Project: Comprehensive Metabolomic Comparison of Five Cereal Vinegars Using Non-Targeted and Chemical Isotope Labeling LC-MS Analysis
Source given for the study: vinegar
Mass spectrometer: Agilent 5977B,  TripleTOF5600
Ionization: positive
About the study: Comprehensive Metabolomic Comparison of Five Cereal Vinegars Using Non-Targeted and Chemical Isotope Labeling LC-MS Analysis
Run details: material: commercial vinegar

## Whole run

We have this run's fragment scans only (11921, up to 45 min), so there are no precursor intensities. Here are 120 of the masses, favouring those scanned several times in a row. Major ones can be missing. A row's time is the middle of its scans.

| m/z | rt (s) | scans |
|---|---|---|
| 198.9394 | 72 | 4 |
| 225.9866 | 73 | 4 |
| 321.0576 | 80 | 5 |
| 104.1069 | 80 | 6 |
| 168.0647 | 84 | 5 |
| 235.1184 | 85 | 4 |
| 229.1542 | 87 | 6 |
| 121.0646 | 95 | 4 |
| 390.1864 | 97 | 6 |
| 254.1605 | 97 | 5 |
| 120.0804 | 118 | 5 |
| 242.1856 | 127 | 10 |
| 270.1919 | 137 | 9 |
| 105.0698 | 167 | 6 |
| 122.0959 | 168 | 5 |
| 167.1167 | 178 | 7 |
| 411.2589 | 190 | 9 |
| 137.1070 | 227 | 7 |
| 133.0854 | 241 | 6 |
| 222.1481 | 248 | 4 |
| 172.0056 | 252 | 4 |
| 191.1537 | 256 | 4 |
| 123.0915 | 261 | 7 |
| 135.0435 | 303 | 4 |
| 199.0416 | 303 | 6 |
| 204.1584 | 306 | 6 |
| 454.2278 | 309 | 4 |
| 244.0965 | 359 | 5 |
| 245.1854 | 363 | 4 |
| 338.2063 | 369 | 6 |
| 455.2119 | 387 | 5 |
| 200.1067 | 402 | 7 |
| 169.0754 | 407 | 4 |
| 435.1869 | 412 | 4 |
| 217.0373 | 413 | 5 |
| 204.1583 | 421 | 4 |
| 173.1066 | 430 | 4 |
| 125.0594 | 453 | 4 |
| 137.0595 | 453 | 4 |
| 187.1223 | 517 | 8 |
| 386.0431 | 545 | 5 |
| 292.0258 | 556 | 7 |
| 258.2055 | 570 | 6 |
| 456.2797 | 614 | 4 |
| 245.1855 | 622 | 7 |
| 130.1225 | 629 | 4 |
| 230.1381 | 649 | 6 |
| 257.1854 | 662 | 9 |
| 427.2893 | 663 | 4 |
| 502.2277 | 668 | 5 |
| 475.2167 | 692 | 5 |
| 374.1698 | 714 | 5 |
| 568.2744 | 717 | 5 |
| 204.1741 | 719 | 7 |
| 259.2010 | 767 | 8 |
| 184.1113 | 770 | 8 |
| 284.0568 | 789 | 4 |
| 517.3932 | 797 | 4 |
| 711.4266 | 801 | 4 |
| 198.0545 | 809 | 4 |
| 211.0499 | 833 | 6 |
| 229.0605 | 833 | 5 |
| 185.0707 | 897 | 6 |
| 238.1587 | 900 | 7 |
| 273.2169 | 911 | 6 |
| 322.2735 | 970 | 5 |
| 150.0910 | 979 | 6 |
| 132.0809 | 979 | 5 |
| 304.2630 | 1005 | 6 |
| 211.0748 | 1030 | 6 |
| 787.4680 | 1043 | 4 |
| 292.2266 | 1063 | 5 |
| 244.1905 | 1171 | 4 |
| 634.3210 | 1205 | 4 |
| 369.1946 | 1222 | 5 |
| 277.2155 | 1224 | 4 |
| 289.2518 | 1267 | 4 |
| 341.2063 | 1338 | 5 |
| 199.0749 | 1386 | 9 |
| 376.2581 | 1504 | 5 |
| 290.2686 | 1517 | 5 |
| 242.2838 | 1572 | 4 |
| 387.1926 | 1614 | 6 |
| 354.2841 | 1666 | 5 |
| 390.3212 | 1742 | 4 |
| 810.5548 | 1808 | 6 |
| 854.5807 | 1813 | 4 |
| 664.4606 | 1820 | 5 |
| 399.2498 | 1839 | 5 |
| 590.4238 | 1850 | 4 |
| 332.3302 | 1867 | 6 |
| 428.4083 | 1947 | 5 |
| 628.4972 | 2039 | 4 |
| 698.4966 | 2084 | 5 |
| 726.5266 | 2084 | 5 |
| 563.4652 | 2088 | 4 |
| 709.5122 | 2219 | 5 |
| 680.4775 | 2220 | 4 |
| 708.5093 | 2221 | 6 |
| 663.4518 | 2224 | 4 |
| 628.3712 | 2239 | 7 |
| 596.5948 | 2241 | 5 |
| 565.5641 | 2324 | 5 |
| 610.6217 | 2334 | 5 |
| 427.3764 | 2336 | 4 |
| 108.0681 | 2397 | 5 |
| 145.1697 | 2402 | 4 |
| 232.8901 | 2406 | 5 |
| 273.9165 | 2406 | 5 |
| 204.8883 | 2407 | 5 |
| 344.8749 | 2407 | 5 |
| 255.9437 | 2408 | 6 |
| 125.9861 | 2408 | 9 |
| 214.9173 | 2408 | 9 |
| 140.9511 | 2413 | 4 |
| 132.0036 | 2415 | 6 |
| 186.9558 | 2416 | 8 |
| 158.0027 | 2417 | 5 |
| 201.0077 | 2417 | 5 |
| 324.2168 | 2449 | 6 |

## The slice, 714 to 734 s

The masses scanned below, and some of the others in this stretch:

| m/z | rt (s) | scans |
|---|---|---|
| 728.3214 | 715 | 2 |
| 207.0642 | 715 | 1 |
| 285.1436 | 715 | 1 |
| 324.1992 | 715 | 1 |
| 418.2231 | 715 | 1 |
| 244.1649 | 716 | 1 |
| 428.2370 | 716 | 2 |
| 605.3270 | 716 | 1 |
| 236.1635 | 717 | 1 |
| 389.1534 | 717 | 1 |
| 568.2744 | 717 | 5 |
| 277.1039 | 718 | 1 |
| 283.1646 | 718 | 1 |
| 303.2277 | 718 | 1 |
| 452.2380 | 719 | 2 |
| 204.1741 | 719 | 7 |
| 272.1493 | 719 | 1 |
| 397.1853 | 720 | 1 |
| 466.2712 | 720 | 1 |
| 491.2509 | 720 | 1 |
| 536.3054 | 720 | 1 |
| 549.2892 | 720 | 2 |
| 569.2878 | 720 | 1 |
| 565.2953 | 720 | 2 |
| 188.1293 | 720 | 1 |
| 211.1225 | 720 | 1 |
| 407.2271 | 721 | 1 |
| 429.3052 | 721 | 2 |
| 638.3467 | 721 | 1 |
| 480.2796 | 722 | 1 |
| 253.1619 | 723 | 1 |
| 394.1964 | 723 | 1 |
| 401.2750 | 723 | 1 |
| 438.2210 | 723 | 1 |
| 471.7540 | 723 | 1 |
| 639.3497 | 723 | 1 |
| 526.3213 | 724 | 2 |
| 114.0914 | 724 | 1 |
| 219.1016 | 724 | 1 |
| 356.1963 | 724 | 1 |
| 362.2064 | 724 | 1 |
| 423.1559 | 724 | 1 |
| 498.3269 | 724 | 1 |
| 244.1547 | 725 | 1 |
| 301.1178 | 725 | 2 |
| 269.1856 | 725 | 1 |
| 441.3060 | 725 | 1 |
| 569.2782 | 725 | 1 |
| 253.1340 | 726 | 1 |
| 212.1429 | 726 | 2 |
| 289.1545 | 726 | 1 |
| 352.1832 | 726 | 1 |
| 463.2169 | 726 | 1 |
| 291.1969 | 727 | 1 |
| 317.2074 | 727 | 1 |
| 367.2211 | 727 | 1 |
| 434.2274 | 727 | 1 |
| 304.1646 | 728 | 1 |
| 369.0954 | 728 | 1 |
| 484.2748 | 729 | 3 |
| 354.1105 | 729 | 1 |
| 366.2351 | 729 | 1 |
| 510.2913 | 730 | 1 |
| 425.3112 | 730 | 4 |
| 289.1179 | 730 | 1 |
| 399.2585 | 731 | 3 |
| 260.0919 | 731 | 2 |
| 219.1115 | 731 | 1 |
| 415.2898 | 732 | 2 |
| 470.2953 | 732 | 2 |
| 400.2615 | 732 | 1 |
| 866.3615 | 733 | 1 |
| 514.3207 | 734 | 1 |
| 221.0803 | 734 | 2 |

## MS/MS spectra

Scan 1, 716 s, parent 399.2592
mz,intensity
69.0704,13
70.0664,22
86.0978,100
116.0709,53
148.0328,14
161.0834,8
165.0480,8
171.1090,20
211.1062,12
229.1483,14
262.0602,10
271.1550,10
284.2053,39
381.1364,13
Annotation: Tentative composition C19H35N4O5+. The call may need more than this one scan.

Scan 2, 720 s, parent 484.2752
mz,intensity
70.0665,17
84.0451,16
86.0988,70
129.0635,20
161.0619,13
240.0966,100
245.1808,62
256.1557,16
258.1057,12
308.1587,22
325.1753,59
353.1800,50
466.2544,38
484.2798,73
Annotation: Tentative composition C22H38N5O7+.

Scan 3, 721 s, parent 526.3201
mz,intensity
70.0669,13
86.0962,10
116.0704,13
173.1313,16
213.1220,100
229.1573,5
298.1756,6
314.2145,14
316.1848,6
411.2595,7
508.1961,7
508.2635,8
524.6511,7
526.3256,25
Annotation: Tentative composition C25H44N5O7+.
Possible structures for C25H43N5O7 [M+H]+ (probability): CCC(C)C(NC(=O)C(CO)NC(=O)C(N)CC(C)C)C(=O)N1CCCC1C(=O)N1CCCC1C(=O)O 29%; none of these 71%

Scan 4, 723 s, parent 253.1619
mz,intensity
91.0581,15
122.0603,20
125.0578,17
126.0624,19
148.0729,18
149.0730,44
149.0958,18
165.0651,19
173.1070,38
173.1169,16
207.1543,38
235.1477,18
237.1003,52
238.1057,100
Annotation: Not annotated.

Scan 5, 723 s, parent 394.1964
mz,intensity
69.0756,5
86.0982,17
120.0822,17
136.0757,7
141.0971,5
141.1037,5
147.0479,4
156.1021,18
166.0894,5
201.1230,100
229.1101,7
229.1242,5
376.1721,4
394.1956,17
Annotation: Ion C19H28N3O6+, likely [M+H]+ of C19H27N3O6; structure open. Class: Polypeptides.
Possible structures for C19H27N3O6 [M+H]+ (probability): Asp-Ile-Phe, CCC(C)C(NC(=O)C(N)CC(=O)O)C(=O)NC(Cc1ccccc1)C(=O)O 52%; Asp-Leu-Phe, CC(C)CC(NC(=O)C(N)CC(=O)O)C(=O)NC(Cc1ccccc1)C(=O)O 7%; none of these 41%

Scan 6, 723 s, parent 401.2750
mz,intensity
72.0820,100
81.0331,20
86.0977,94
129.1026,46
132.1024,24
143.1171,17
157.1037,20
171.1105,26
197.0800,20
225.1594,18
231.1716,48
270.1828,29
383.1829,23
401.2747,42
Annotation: Tentative composition C19H37N4O5+.

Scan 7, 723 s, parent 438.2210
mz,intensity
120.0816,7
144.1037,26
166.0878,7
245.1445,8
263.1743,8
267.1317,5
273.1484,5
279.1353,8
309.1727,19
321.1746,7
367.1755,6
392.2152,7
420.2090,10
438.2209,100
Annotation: Tentative composition C21H32N3O7+.
Possible structures for C21H31N3O7 [M+H]+ (probability): CCCC(NC(=O)C(C)O)C(=O)NC(C(=O)NC(Cc1ccccc1)C(=O)O)C(C)O (in silico) 8%; CC(C)CC(NC(=O)C(O)C(N)Cc1ccccc1)C(=O)NC(CCC(=O)O)C(=O)O 6%; none of these 86%

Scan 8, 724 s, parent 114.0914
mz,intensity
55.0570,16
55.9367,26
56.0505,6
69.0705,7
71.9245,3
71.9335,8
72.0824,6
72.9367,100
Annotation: Tentative composition C6H12NO+. Another ion of the same compound would help confirm this. Much of the strong signal is not assigned to this ion.

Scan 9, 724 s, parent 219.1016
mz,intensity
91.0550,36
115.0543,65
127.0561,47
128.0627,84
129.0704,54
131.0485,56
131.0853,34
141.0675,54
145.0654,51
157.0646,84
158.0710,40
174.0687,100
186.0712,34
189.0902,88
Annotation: The ion is C13H15O3+.

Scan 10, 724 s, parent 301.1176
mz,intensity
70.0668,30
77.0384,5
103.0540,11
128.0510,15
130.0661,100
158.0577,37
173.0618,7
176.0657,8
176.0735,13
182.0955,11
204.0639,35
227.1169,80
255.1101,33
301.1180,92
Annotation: Ion C16H17N2O4+, likely [M+H]+ of C16H16N2O4; structure open. This scan alone may not settle the call.

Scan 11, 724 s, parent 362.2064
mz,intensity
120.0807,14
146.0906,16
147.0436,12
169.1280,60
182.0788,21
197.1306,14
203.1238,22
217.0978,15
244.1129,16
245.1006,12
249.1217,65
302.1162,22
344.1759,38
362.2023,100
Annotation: Fragments with one fitting formula: 120.0807 C8H10N+. Commonly read as 120.0807 (phenylalanine immonium), though other structures fit.

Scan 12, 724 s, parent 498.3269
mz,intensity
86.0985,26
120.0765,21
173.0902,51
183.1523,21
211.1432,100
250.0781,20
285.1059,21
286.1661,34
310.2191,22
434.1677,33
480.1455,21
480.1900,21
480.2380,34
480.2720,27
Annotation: Tentative composition C24H44N5O6+.
Possible structures for C24H43N5O6 [M+H]+ (probability): CCC(C)C(N)C(=O)N1CCCC1C(=O)NC(C(=O)NCC(=O)NC(CC(C)C)C(=O)O)C(C)C 6%; CC(C)CC(N)C(=O)N1CCCC1C(=O)NC(CC(C)C)C(=O)NC(C(=O)NCC(=O)O)C(C)C (in silico) 5%; none of these 89%

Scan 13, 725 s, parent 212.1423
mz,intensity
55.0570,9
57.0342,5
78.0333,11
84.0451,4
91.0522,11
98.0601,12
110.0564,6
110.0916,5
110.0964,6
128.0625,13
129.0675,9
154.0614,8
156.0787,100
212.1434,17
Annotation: Fragments with one fitting formula: 110.0964 C7H12N+, 78.0333 C5H4N+.

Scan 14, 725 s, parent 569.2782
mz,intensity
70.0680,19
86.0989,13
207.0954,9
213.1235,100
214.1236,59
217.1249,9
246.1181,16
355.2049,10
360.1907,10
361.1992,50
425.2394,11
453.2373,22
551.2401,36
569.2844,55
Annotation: Ion C29H38N5O7+, likely [M+H]+ of C29H37N5O7; structure open. The selected precursor is its M+1 isotope peak.

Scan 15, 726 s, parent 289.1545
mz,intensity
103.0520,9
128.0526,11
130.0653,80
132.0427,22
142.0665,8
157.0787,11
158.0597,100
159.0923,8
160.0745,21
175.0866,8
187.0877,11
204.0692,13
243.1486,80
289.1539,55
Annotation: Ion C16H21N2O3+, likely [M+H]+ of C16H20N2O3; structure open.
Possible structures for C16H20N2O3 [M+H]+ (probability): CC(C)CC1NC(C(=O)O)CC12C(=O)Nc1ccccc12 (in silico) 18%; none of these 82%

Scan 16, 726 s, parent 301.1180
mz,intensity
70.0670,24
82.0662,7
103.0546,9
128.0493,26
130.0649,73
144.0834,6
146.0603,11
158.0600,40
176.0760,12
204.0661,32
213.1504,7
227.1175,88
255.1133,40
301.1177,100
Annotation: Ion C16H17N2O4+, likely [M+H]+ of C16H16N2O4; structure open.

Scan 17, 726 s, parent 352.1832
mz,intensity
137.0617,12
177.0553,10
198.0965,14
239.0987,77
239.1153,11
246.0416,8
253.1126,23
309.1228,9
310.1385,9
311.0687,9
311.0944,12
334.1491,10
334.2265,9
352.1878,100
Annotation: Losses from the precursor: C3H6 to 310.1385.

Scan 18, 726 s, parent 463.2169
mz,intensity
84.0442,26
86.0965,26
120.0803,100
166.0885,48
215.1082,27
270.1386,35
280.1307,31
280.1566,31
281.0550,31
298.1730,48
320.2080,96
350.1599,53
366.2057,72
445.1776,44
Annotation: Fragments with one fitting formula: 120.0803 C8H10N+, 86.0965 C5H12N+, 84.0442 C4H6NO+. Commonly read as 120.0803 (phenylalanine immonium), 86.0965 (leucine or isoleucine immonium), 84.0442 (glutamate or glutamine fragment), though other structures fit.

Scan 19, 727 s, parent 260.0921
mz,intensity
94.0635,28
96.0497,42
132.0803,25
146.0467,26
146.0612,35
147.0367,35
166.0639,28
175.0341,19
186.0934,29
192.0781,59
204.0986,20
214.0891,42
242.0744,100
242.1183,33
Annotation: Losses from the precursor: C2H2O3 to 186.0934. Fragments with one fitting formula: 132.0803 C9H10N+.

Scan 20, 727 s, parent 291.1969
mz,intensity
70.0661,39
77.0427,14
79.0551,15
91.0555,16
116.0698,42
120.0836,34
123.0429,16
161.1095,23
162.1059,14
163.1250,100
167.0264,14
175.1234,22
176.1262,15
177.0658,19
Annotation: Fragments with one fitting formula: 91.0555 C7H7+, 79.0551 C6H7+, 70.0661 C4H8N+. Commonly read as 91.0555 (benzyl or tropylium), 70.0661 (proline immonium), though other structures fit.

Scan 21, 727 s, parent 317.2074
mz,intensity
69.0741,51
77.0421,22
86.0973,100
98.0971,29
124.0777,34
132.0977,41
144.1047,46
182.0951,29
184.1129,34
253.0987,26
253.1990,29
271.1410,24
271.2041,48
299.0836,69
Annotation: Losses from the precursor: CH2O2 to 271.2041. Fragments with one fitting formula: 98.0971 C6H12N+, 86.0973 C5H12N+. Commonly read as 86.0973 (leucine or isoleucine immonium), though other structures fit.

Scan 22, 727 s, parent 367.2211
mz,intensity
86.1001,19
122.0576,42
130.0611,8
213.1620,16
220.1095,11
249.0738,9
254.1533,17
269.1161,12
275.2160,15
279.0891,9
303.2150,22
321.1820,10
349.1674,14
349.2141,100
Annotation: Ranked ion formulas (unconfirmed): C19H31N2O5+ 0.81. Top candidate: [M+H]+ of C19H30N2O5.

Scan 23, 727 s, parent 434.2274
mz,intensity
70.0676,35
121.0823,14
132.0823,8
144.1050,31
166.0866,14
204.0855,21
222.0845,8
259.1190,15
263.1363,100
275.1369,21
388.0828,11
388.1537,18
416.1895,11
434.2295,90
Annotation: Tentative composition C22H32N3O6+.
Possible structures for C22H31N3O6 [M+H]+ (probability): CC(O)C(=O)NC(C(=O)N1CCCC1C(=O)NC(Cc1ccccc1)C(=O)O)C(C)C (in silico) 8%; CC(C)C(=O)NC(C(=O)N1CCCC1C(=O)NC(Cc1ccccc1)C(=O)O)C(C)O (in silico) 4%; none of these 88%

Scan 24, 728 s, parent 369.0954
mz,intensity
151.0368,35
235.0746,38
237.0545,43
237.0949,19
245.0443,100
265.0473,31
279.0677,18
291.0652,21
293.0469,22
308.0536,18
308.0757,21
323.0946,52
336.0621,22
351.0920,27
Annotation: The ion is C20H17O7+.

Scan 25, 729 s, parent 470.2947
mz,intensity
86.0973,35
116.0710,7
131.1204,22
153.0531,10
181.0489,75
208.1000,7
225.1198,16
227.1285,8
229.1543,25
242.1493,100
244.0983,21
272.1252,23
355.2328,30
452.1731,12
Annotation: Ion C22H40N5O6+, likely [M+H]+ of C22H39N5O6; structure open.
Possible structures for C22H39N5O6 [M+H]+ (probability): CC(C)CC(N)C(=O)NC(CCC(N)=O)C(=O)NC(CC(C)C)C(=O)N1CCCC1C(=O)O (in silico) 6%; CCC(C)C(NC(=O)C(CCC(N)=O)NC(=O)C(N)CC(C)C)C(=O)N1CCCC1C(=O)O (in silico) 4%; none of these 90%

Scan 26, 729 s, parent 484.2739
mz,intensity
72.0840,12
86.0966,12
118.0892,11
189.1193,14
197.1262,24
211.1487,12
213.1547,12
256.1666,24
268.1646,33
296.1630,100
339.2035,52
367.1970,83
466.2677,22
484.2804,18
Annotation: Tentative composition C22H38N5O7+. This scan alone may not settle the call.

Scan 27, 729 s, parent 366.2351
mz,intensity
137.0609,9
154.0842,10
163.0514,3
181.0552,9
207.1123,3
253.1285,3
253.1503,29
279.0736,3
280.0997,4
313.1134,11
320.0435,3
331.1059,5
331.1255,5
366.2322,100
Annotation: Fragments with one fitting formula: 137.0609 C8H9O2+.

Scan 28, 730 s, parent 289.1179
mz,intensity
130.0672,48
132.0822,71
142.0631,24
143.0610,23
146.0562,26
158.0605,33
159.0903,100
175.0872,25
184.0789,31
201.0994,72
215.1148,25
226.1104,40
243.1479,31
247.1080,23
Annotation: Tentative composition C15H17N2O4+.

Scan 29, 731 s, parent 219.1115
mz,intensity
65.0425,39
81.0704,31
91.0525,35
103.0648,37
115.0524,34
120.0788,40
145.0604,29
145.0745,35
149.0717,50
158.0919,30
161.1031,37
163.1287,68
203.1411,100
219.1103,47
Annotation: Tentative composition C12H15N2O2+. Much of the strong signal is not assigned to this ion.

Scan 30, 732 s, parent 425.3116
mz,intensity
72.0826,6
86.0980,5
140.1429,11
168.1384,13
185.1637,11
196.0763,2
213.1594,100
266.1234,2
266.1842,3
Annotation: The ion is C22H41N4O4+.

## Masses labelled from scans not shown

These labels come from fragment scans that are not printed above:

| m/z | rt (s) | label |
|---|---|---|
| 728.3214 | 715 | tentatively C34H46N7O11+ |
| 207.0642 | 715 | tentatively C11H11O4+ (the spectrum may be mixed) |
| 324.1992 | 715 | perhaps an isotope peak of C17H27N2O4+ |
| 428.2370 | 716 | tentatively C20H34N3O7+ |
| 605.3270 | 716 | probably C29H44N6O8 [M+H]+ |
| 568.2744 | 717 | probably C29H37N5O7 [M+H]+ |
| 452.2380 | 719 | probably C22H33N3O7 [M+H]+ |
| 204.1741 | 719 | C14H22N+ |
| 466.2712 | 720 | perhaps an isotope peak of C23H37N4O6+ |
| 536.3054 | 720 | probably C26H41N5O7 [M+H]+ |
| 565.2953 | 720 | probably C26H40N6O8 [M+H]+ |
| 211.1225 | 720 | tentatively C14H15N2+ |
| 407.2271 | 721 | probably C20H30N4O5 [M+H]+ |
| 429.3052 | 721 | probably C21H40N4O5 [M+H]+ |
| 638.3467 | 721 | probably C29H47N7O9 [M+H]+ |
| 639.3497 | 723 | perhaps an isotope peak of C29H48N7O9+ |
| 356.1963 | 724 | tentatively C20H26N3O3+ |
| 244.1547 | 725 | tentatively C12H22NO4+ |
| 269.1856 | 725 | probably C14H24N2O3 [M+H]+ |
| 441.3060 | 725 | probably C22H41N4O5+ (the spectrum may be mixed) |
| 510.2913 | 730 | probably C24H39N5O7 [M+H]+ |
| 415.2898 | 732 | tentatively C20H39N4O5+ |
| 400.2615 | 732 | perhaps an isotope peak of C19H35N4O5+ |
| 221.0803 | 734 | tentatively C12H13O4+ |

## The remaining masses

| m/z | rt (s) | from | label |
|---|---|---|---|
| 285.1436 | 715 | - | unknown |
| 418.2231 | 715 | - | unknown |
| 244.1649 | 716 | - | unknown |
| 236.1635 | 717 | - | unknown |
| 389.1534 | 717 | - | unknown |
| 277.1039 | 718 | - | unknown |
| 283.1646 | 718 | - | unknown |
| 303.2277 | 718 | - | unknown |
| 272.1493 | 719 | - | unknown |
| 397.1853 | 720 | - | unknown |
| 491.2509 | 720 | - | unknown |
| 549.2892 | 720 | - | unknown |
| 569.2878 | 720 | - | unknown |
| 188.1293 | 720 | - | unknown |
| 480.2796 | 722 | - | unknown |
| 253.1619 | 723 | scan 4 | unknown |
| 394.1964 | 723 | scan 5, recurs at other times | probably C19H27N3O6 [M+H]+ (perhaps background, or a peak's tail) |
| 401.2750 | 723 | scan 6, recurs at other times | tentatively C19H37N4O5+ (perhaps background, or a peak's tail) |
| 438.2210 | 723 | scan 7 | tentatively C21H32N3O7+ |
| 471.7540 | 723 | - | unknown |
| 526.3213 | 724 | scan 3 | tentatively C25H44N5O7+ |
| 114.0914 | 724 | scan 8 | tentatively C6H12NO+ (the spectrum may be mixed) |
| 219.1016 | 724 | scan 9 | C13H15O3+ |
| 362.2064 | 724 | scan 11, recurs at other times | unknown (perhaps background, or a peak's tail) |
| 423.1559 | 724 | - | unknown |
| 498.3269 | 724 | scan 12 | tentatively C24H44N5O6+ |
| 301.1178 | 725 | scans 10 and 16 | probably C16H16N2O4 [M+H]+ |
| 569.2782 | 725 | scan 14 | perhaps an isotope peak of C29H38N5O7+ |
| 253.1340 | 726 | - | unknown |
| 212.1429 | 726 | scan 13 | unknown |
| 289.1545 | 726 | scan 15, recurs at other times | probably C16H20N2O3 [M+H]+ (perhaps background, or a peak's tail) |
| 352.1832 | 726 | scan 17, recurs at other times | unknown (perhaps background, or a peak's tail) |
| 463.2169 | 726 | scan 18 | unknown |
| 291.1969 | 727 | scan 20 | unknown |
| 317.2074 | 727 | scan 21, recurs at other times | unknown (perhaps background, or a peak's tail) |
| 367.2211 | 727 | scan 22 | unknown |
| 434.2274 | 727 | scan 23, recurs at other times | tentatively C22H32N3O6+ (perhaps background, or a peak's tail) |
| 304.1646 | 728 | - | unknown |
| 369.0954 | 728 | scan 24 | probably C20H17O7+ |
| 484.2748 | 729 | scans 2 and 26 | tentatively C22H38N5O7+ |
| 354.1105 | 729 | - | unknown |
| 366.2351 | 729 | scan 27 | unknown |
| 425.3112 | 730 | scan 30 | C22H41N4O4+ |
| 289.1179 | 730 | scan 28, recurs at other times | tentatively C15H17N2O4+ (perhaps background, or a peak's tail) |
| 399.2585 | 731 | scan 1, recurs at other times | tentatively C19H35N4O5+ (perhaps background, or a peak's tail) |
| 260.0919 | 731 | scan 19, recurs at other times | unknown (perhaps background, or a peak's tail) |
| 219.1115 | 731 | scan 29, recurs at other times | tentatively C12H15N2O2+ (the spectrum may be mixed) (perhaps background, or a peak's tail) |
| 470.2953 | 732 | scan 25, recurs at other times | probably C22H39N5O6 [M+H]+ (perhaps background, or a peak's tail) |
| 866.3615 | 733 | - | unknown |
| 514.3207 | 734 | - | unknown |